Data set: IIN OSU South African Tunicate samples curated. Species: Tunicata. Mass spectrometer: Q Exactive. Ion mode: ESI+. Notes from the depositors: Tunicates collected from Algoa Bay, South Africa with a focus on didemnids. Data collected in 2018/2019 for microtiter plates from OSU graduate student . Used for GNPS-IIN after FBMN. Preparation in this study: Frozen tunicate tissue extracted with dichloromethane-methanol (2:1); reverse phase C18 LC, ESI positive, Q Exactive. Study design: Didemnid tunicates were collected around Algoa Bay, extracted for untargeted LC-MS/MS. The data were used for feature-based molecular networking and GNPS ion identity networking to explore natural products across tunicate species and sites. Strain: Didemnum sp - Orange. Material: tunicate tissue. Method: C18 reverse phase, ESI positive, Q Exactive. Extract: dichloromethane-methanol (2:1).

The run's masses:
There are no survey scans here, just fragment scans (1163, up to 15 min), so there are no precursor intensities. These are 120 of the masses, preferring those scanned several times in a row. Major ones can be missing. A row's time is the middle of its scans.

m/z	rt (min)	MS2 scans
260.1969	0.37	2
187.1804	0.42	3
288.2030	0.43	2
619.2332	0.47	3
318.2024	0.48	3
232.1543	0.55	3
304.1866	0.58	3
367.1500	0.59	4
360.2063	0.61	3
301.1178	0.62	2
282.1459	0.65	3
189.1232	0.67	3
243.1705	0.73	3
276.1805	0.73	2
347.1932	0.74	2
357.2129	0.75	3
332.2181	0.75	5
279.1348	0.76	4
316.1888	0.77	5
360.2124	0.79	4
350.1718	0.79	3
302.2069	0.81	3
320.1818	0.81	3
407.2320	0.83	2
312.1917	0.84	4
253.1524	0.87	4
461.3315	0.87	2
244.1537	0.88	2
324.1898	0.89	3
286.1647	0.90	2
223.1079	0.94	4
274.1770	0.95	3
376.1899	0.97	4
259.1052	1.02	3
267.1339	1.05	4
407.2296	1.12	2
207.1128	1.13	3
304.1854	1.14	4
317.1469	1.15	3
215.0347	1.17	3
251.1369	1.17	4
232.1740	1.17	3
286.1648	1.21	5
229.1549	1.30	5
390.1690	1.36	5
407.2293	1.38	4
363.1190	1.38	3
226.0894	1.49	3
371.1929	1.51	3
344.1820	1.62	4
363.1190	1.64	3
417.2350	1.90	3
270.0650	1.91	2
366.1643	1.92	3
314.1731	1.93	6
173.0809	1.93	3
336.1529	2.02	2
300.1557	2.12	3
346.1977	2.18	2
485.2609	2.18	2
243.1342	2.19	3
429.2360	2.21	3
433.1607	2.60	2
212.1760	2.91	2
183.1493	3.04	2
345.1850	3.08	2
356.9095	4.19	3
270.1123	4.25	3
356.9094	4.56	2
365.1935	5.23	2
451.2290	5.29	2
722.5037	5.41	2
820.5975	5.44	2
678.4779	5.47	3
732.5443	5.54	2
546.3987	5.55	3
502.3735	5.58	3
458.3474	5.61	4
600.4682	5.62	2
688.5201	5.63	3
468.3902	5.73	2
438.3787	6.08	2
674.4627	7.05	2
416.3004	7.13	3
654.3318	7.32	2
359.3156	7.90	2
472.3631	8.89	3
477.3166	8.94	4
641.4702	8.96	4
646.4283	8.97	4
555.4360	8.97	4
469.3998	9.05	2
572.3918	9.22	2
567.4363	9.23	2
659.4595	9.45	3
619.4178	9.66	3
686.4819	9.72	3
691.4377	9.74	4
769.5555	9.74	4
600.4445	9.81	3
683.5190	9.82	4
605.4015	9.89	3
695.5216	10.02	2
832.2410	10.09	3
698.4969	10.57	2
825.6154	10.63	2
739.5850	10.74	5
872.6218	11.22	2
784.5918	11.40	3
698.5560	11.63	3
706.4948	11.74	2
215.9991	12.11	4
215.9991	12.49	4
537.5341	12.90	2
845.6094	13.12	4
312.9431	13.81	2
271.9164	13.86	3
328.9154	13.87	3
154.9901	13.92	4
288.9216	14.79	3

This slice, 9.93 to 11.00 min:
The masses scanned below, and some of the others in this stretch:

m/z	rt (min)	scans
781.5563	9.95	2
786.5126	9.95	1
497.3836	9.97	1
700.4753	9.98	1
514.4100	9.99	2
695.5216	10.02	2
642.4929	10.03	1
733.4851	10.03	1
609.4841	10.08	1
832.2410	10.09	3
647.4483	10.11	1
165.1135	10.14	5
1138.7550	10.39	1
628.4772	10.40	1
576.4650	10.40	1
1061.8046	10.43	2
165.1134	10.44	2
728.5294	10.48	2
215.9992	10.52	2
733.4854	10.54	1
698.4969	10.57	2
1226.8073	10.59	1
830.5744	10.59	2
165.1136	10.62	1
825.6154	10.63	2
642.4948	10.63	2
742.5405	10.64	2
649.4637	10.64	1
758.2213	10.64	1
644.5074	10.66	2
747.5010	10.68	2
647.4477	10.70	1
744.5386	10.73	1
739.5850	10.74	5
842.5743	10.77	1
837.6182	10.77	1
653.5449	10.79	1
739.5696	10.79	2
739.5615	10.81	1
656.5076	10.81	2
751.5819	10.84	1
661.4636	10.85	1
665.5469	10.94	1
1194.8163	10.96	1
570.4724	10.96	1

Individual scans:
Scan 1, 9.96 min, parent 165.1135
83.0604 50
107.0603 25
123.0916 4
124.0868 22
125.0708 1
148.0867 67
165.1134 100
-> Composition C8H13N4+; not identified further.
Fragment ions:
  83.0604: C4H7N2+ (loss of C4H6N2)
  107.0603: C6H7N2+ (loss of C2H6N2)
  123.0916: C7H11N2+ (loss of CH2N2)
  124.0868: C6H10N3+ (loss of C2H3N)
  148.0867: C8H10N3+ (loss of NH3)
  165.1134: C8H13N4+ precursor

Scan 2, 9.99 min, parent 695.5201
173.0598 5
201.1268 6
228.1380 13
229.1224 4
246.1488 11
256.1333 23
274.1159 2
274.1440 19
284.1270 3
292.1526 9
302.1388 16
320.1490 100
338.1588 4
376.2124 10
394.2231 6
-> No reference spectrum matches. Tentative formulas, best first: C39H71N2O8+, score 0.15.

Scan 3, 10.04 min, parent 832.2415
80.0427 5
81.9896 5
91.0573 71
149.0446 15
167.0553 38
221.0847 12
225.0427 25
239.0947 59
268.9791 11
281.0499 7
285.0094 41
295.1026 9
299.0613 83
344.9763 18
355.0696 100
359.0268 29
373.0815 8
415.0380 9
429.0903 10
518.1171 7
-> Reads as siloxane background ion.

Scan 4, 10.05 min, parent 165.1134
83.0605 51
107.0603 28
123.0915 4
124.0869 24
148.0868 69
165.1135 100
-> Composition C8H13N4+; not identified further.
Fragment ions:
  83.0605: C4H7N2+ (loss of C4H6N2)
  107.0603: C6H7N2+ (loss of C2H6N2)
  123.0915: C7H11N2+ (loss of CH2N2)
  124.0869: C6H10N3+ (loss of C2H3N)
  148.0868: C8H10N3+ (loss of NH3)
  165.1135: C8H13N4+ precursor

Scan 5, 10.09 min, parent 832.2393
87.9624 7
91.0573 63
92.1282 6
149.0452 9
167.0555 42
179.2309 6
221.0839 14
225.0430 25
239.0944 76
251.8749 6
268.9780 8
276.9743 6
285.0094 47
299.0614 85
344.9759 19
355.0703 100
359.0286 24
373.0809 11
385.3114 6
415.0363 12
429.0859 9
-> Reads as siloxane background ion.

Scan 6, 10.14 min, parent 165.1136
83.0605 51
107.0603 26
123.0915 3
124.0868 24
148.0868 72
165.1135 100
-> Composition C8H13N4+; not identified further.
Fragment ions:
  83.0605: C4H7N2+ (loss of C4H6N2)
  107.0603: C6H7N2+ (loss of C2H6N2)
  123.0915: C7H11N2+ (loss of CH2N2)
  124.0868: C6H10N3+ (loss of C2H3N)
  148.0868: C8H10N3+ (loss of NH3)
  165.1135: C8H13N4+ precursor

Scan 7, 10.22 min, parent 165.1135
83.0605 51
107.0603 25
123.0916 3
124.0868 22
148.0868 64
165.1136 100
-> Composition C8H13N4+; not identified further.
Fragment ions:
  83.0605: C4H7N2+ (loss of C4H6N2)
  107.0603: C6H7N2+ (loss of C2H6N2)
  123.0916: C7H11N2+ (loss of CH2N2)
  124.0868: C6H10N3+ (loss of C2H3N)
  148.0868: C8H10N3+ (loss of NH3)
  165.1136: C8H13N4+ precursor

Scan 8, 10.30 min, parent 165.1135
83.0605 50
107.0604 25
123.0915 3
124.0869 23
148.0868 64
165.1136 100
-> Composition C8H13N4+; not identified further.
Fragment ions:
  83.0605: C4H7N2+ (loss of C4H6N2)
  107.0604: C6H7N2+ (loss of C2H6N2)
  123.0915: C7H11N2+ (loss of CH2N2)
  124.0869: C6H10N3+ (loss of C2H3N)
  148.0868: C8H10N3+ (loss of NH3)
  165.1136: C8H13N4+ precursor

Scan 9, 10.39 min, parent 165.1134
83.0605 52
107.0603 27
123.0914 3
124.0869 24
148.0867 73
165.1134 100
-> Composition C8H13N4+; not identified further.
Fragment ions:
  83.0605: C4H7N2+ (loss of C4H6N2)
  107.0603: C6H7N2+ (loss of C2H6N2)
  123.0914: C7H11N2+ (loss of CH2N2)
  124.0869: C6H10N3+ (loss of C2H3N)
  148.0867: C8H10N3+ (loss of NH3)
  165.1134: C8H13N4+ precursor

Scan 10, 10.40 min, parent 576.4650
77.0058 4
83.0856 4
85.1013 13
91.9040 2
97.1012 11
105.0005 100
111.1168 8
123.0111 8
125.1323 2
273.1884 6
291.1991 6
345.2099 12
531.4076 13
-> C32H66NO5S+; most likely C32H62O5S as [M+NH4]+. No structure assigned.
Fragment ions:
  77.0058: C2H5OS+
  85.1013: C6H13+
  97.1012: C7H13+
  105.0005: C3H5O2S+
  111.1168: C8H15+
  123.0111: C3H7O3S+
  273.1884: C15H29O2S+
  291.1991: C15H31O3S+
  531.4076: C30H59O5S+ (loss of C2H7N)

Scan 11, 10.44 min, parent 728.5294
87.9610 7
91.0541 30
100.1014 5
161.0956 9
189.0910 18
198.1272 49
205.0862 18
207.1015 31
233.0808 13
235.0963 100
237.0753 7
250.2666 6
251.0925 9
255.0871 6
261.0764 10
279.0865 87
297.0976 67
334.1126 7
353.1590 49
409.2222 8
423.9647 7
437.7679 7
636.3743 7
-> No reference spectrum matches. Tentative formulas, best first: C38H75NNaO10+, score 0.12. By mass alone: 91.0541 C7H7+.

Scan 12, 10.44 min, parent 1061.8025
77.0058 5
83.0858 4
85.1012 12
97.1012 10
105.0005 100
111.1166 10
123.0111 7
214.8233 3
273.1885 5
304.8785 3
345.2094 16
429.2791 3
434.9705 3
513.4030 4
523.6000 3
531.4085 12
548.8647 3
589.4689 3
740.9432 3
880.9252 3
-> Ion formula probably C60H117O10S2+.
Fragment ions:
  77.0058: C2H5OS+
  85.1012: C6H13+
  97.1012: C7H13+
  105.0005: C3H5O2S+
  111.1166: C8H15+
  123.0111: C3H7O3S+
  273.1885: C15H29O2S+
  345.2094: C18H33O4S+

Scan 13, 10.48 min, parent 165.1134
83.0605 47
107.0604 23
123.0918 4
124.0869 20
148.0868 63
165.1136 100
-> Composition C8H13N4+; not identified further.
Fragment ions:
  83.0605: C4H7N2+ (loss of C4H6N2)
  107.0604: C6H7N2+ (loss of C2H6N2)
  123.0918: C7H11N2+ (loss of CH2N2)
  124.0869: C6H10N3+ (loss of C2H3N)
  148.0868: C8H10N3+ (loss of NH3)
  165.1136: C8H13N4+ precursor

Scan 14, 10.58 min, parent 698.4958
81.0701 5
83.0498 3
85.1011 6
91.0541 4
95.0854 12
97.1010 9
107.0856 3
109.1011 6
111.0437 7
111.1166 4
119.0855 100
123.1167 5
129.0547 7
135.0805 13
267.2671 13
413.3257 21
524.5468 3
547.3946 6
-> C42H68NO7+; most likely C42H64O7 as [M+NH4]+. No structure assigned.
Possible structures for C42H64O7 [M+NH4]+ (probability):
  CCCCCCCCCCCCCCCCCC(=O)OCC(O)C1OC(c2ccc(C)c(C)c2)OC2COC(c3ccc(C)c(C)c3)OC21 47%
  none of these 53%
Fragment ions:
  81.0701: C6H9+
  85.1011: C6H13+
  95.0854: C7H11+
  97.1010: C7H13+
  109.1011: C8H13+
  111.0437: C6H7O2+
  119.0855: C9H11+
  123.1167: C9H15+
  129.0547: C6H9O3+
  135.0805: C9H11O+
  267.2671: C18H35O+
  413.3257: C24H45O5+

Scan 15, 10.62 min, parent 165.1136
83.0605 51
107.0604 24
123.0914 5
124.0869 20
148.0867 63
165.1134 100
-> Composition C8H13N4+; not identified further.
Fragment ions:
  83.0605: C4H7N2+ (loss of C4H6N2)
  107.0604: C6H7N2+ (loss of C2H6N2)
  123.0914: C7H11N2+ (loss of CH2N2)
  124.0869: C6H10N3+ (loss of C2H3N)
  148.0867: C8H10N3+ (loss of NH3)
  165.1134: C8H13N4+ precursor

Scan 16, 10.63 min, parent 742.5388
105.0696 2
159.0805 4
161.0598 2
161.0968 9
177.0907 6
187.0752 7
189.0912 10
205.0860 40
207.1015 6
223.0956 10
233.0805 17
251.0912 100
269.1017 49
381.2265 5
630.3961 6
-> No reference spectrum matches. Tentative formulas, best first: C41H77NO8P+, score 0.54. The first would be C41H76NO8P as [M+H]+. If C41H77NO8P+: fragments: 251.0912 C13H15O5+, 233.0805 C13H13O4+, 223.0956 C12H15O4+, 207.1015 C12H15O3+, 205.0860 C12H13O3+, 189.0912 C12H13O2+, 187.0752 C12H11O2+, 177.0907 C11H13O2+, 161.0968 C11H13O+, 159.0805 C11H11O+.

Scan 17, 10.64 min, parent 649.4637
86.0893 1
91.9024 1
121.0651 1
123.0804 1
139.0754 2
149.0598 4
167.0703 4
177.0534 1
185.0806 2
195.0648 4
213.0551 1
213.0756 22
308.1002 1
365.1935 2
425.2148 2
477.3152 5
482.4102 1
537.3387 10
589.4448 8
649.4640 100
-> C36H66NaO8+; most likely C36H66O8 as [M+Na]+. No structure assigned.
Fragment ions:
  121.0651: C8H9O+
  123.0804: C8H11O+
  139.0754: C8H11O2+
  149.0598: C9H9O2+
  167.0703: C9H11O3+
  177.0534: C10H9O3+
  185.0806: C9H13O4+
  195.0648: C10H11O4+
  213.0551: C13H9O3+
  213.0756: C10H13O5+
  365.1935: C18H30NaO6+
  425.2148: C20H34NaO8+
  537.3387: C28H50NaO8+
  589.4448: C34H62NaO6+ (loss of C2H4O2)
  649.4640: C36H66NaO8+ precursor

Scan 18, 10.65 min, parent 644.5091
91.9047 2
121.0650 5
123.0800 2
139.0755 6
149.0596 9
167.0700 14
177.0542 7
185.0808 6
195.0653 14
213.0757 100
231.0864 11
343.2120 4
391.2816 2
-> Comes out with scan 17, and together they fit one molecule, C36H66O8, as [M+Na]+ there and [M+NH4]+ here. The ion is then C36H70NO8+.
Fragment ions:
  121.0650: C8H9O+
  139.0755: C8H11O2+
  149.0596: C9H9O2+
  167.0700: C9H11O3+
  177.0542: C10H9O3+
  185.0808: C9H13O4+
  195.0653: C10H11O4+
  213.0757: C10H13O5+
  231.0864: C10H15O6+

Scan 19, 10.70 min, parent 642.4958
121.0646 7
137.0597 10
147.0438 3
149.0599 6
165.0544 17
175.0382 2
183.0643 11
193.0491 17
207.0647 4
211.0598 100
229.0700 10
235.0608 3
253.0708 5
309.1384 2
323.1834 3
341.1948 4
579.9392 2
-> [M+NH4]+ of C36H64O8; a weak lead is 4,6-bis(tridecoxycarbonyl)cyclohexane-1,3-dicarboxylic acid, CCCCCCCCCCCCCOC(=O)C1CC(C(=O)OCCCCCCCCCCCCC)C(C(=O)O)CC1C(=O)O or something close to it. Class: Carboxylic acids and derivatives.
Fragment ions:
  121.0646: C8H9O+
  137.0597: C8H9O2+
  149.0599: C9H9O2+
  165.0544: C9H9O3+
  183.0643: C9H11O4+
  193.0491: C10H9O4+
  207.0647: C11H11O4+
  211.0598: C10H11O5+
  229.0700: C10H13O6+
  253.0708: C12H13O6+

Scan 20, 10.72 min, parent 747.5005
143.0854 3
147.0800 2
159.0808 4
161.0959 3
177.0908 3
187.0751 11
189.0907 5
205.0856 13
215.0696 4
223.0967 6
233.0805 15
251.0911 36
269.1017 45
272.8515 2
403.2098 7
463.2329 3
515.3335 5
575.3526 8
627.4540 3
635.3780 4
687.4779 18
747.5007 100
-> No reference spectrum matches. Formula: undetermined. Mass differences fit C2H4O2 to 687.4779. By mass alone: 143.0854 C11H11+.

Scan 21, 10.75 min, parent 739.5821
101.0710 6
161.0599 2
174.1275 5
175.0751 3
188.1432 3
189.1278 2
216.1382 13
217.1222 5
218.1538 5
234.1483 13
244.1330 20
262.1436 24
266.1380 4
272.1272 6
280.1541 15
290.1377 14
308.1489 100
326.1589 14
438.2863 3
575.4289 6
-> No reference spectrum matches. Tentative formulas, best first: C42H79N2O8+, score 0.17. By mass alone: 174.1275 C12H16N+, 101.0710 C4H9N2O+.

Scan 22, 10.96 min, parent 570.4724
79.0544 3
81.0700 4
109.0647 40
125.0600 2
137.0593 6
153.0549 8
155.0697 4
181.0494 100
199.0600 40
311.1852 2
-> C33H64NO6+; most likely C33H60O6 as [M+NH4]+. No structure assigned.
Possible structures for C33H60O6 [M+NH4]+ (probability):
  tris(2-ethylhexyl) cyclohexane-1,2,4-tricarboxylate, CCCCC(CC)COC(=O)C1CCC(C(=O)OCC(CC)CCCC)C(C(=O)OCC(CC)CCCC)C1 19%
  tris(2-ethylhexyl) cyclohexane-1,2,3-tricarboxylate, CCCCC(CC)COC(=O)C1CCCC(C(=O)OCC(CC)CCCC)C1C(=O)OCC(CC)CCCC 5%
  tris(2-ethylhexyl) cyclohexane-1,3,5-tricarboxylate, CCCCC(CC)COC(=O)C1CC(C(=O)OCC(CC)CCCC)CC(C(=O)OCC(CC)CCCC)C1 5%
  tris(6-methylheptyl) cyclohexane-1,2,4-tricarboxylate, CC(C)CCCCCOC(=O)C1CCC(C(=O)OCCCCCC(C)C)C(C(=O)OCCCCCC(C)C)C1 4%
  trioctyl cyclohexane-1,2,4-tricarboxylate, CCCCCCCCOC(=O)C1CCC(C(=O)OCCCCCCCC)C(C(=O)OCCCCCCCC)C1 4%
  none of these 63%
Fragment ions:
  109.0647: C7H9O+
  137.0593: C8H9O2+
  153.0549: C8H9O3+
  181.0494: C9H9O4+
  199.0600: C9H11O5+

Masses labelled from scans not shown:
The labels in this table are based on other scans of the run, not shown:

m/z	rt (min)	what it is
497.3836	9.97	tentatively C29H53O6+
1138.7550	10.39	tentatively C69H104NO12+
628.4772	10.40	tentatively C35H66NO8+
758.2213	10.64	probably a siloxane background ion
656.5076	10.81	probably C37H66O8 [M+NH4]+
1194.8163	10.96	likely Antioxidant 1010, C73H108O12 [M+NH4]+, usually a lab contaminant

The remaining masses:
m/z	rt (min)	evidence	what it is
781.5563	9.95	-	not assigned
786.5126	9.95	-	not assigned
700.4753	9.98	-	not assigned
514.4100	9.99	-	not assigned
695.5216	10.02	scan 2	not assigned
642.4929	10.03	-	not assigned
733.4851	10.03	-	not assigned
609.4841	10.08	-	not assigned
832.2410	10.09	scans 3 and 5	probably a siloxane background ion
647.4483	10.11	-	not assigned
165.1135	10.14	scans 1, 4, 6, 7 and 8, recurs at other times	C8H13N4+ (perhaps background, or a peak's tail)
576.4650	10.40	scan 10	probably C32H62O5S [M+NH4]+
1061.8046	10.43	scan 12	tentatively C60H117O10S2+
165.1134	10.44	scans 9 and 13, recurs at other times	C8H13N4+ (perhaps background, or a peak's tail)
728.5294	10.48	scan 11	not assigned
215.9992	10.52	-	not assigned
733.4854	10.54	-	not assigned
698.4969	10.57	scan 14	probably C42H64O7 [M+NH4]+
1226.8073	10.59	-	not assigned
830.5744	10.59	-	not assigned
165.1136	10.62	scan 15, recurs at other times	C8H13N4+ (perhaps background, or a peak's tail)
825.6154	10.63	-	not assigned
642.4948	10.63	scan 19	tentatively 4,6-bis(tridecoxycarbonyl)cyclohexane-1,3-dicarboxylic acid or an isomer, C36H64O8 [M+NH4]+, usually a lab contaminant
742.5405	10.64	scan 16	not assigned
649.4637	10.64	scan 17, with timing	probably [M+Na]+ of the molecule that gives 644.5074 (C36H66O8)
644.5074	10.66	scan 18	probably C36H66O8 [M+NH4]+
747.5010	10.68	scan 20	not assigned
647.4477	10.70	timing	probably [M+Na]+ of the molecule that gives 642.4948 (C36H64O8), usually a lab contaminant
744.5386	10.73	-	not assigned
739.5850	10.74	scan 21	not assigned
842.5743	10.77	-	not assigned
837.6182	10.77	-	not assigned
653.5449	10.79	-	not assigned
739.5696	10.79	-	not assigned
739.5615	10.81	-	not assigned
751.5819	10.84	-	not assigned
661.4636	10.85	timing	probably [M+Na]+ of the molecule that gives 656.5076 (C37H66O8)
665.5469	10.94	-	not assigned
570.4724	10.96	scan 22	probably C33H60O6 [M+NH4]+

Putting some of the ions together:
- At 10.63 min, 2 masses probably come from one molecule, tentatively 4,6-bis(tridecoxycarbonyl)cyclohexane-1,3-dicarboxylic acid or an isomer (C36H64O8), usually a lab contaminant: 642.4948 [M+NH4]+ and 647.4477 [M+Na]+.
- At 10.66 min, 2 masses probably come from one molecule, C36H66O8: 644.5074 [M+NH4]+ and 649.4637 [M+Na]+.
- At 10.81 min, 2 masses probably come from one molecule, C37H66O8: 656.5076 [M+NH4]+ and 661.4636 [M+Na]+.